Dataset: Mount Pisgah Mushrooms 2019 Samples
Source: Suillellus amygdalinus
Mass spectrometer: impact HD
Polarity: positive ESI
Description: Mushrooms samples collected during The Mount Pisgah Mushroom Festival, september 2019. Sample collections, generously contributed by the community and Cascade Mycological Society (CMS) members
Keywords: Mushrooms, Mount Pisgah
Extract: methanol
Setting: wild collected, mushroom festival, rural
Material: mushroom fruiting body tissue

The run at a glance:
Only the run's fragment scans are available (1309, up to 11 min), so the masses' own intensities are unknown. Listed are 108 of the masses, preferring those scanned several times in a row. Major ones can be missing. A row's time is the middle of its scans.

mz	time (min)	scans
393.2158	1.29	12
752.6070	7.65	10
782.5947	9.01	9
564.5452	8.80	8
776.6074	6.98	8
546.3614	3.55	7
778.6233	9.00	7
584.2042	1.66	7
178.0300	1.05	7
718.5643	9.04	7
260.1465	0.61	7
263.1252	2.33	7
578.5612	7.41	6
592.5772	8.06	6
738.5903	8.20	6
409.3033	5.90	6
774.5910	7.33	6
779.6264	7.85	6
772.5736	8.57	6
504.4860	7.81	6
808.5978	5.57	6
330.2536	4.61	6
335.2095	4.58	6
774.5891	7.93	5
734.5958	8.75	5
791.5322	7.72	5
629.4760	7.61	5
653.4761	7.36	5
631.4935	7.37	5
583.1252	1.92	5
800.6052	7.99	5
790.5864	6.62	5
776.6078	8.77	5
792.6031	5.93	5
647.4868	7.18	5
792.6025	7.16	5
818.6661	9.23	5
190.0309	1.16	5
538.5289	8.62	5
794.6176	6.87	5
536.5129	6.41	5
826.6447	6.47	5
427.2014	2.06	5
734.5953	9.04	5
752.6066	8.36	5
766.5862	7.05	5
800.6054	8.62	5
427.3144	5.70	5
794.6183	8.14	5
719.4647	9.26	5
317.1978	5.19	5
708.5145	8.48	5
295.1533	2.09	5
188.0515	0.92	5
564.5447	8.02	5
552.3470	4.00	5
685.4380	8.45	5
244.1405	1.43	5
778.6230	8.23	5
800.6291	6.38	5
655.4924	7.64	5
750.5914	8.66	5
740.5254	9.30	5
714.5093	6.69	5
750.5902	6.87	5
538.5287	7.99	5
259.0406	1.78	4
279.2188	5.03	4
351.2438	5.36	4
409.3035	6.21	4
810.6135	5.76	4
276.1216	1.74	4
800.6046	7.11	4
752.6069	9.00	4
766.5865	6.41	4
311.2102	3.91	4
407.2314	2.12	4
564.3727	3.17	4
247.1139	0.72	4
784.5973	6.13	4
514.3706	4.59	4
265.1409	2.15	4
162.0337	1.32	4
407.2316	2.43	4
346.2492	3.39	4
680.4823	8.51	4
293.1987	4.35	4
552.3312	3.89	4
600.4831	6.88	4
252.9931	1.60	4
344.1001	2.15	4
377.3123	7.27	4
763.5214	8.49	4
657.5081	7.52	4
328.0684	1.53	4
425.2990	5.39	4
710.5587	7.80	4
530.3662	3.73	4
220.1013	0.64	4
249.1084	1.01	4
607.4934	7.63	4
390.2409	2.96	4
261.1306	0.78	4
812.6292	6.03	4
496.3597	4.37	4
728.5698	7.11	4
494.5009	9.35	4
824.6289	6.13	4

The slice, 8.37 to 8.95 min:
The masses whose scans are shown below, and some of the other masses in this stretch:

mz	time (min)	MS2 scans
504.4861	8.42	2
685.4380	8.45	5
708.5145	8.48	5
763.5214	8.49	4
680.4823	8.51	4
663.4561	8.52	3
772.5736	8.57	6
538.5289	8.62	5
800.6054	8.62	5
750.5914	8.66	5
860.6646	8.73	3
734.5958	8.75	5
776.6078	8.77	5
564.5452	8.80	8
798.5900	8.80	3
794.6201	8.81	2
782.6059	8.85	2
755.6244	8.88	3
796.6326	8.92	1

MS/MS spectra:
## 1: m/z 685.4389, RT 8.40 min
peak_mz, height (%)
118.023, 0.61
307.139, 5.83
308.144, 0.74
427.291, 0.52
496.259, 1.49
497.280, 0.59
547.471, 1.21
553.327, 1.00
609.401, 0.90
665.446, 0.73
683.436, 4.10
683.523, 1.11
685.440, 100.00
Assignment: Tentative composition C42H63NaO4P+. Another ion of the same compound would help confirm this.

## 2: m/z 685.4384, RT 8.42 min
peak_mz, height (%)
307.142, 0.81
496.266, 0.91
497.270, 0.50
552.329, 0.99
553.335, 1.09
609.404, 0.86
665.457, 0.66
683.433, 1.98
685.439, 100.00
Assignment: Tentative composition C42H63NaO4P+. Another ion of the same compound would help confirm this.

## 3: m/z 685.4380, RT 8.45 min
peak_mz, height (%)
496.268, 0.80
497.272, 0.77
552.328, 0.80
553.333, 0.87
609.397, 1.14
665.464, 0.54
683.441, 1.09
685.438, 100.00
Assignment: Tentative composition C42H63NaO4P+. Another ion of the same compound would help confirm this.

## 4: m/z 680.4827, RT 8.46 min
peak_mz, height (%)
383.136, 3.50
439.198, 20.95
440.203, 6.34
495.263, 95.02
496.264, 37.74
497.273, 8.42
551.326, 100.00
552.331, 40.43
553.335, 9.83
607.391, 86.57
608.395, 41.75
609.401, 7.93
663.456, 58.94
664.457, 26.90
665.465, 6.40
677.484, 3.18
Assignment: Neutral losses: NH3 to 663.456. Tentative composition C42H67NO4P+. This scan alone may not settle the call.

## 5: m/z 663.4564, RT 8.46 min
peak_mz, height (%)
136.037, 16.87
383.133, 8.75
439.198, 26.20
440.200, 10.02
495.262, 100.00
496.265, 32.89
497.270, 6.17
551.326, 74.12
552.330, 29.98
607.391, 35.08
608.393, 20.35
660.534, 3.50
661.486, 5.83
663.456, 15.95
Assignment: Neutral losses: C4H8 to 607.391. Tentative composition C42H64O4P+. Another ion of the same compound would help confirm this.

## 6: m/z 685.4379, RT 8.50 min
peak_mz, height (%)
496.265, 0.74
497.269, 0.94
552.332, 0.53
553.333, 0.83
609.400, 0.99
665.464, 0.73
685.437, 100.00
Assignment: Tentative composition C42H63NaO4P+. Another ion of the same compound would help confirm this.

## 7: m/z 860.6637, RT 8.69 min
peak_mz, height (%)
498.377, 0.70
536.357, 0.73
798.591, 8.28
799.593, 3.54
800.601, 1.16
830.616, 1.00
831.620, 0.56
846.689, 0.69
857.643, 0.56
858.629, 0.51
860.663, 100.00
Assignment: Tentative composition C49H91NNaO9+. Another ion of the same compound would help confirm this.

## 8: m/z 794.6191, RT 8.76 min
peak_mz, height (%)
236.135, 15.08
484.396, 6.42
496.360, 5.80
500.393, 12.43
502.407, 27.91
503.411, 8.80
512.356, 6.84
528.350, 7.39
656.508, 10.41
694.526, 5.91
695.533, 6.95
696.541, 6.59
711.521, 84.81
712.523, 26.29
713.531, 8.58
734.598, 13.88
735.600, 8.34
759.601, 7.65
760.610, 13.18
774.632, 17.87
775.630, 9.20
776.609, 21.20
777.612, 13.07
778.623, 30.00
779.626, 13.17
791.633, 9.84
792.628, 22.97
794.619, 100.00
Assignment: Neutral losses: H2O to 776.609, C2H4O2 to 734.598.

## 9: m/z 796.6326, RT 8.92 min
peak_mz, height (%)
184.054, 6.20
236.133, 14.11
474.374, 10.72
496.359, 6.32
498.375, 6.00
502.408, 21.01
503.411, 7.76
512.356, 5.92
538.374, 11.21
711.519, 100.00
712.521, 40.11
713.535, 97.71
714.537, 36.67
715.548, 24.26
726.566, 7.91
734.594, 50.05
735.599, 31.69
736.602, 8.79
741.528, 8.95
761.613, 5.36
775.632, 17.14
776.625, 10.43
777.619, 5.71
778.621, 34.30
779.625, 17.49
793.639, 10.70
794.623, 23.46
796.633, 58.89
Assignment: Neutral losses: H2O to 778.621, HF to 776.625.

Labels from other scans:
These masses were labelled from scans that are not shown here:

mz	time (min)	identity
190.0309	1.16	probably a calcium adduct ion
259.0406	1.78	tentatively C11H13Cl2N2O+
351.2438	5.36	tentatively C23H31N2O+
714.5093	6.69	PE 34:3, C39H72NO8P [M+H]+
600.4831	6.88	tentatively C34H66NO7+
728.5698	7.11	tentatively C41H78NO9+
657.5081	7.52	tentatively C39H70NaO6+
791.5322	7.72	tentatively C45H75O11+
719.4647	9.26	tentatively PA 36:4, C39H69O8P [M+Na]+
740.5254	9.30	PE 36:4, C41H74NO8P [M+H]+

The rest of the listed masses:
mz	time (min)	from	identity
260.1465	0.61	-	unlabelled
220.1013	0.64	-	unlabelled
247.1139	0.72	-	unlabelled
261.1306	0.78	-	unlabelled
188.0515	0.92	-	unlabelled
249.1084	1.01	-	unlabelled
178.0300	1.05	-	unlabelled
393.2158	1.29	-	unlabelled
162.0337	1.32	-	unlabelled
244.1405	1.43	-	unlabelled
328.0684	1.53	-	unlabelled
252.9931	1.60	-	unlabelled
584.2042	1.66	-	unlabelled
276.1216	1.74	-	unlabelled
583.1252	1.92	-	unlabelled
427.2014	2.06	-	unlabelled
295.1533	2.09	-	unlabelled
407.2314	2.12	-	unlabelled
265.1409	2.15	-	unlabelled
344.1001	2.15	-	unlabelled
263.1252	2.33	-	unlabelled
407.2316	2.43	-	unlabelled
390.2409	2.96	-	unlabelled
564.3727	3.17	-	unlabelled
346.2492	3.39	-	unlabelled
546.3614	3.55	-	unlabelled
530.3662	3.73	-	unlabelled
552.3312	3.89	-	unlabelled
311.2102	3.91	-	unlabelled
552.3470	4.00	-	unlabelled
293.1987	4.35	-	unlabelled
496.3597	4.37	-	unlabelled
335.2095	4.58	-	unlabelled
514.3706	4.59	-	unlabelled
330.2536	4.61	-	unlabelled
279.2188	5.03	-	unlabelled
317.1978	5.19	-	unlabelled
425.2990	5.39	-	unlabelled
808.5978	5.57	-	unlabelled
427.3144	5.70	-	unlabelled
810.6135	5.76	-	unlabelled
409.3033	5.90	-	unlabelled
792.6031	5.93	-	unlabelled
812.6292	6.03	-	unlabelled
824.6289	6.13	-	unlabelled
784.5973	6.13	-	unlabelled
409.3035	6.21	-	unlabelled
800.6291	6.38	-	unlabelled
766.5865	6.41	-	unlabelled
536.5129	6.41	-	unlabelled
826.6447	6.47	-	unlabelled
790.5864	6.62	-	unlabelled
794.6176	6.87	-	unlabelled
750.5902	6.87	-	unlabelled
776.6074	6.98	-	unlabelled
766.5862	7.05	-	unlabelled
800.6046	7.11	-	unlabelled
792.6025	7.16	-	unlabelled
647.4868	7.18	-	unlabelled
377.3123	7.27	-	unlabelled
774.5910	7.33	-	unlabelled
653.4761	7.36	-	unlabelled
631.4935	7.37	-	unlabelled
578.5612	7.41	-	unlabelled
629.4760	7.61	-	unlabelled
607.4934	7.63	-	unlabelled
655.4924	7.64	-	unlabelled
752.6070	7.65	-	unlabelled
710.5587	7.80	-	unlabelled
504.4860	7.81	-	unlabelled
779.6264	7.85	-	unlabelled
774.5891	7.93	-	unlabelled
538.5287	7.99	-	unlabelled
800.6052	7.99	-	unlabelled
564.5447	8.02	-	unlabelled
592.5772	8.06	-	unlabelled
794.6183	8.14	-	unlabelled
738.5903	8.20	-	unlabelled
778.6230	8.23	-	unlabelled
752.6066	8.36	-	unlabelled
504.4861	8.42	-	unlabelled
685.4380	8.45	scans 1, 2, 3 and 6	tentatively C42H63NaO4P+
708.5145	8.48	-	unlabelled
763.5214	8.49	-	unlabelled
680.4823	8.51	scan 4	tentatively C42H67NO4P+
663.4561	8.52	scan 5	tentatively C42H64O4P+
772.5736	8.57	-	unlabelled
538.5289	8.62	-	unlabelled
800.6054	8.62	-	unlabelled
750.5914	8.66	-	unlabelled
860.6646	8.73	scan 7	tentatively C49H91NNaO9+
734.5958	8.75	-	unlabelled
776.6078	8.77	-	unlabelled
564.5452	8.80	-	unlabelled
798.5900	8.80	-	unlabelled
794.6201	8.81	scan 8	unlabelled
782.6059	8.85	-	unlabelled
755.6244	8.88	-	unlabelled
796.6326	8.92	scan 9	unlabelled
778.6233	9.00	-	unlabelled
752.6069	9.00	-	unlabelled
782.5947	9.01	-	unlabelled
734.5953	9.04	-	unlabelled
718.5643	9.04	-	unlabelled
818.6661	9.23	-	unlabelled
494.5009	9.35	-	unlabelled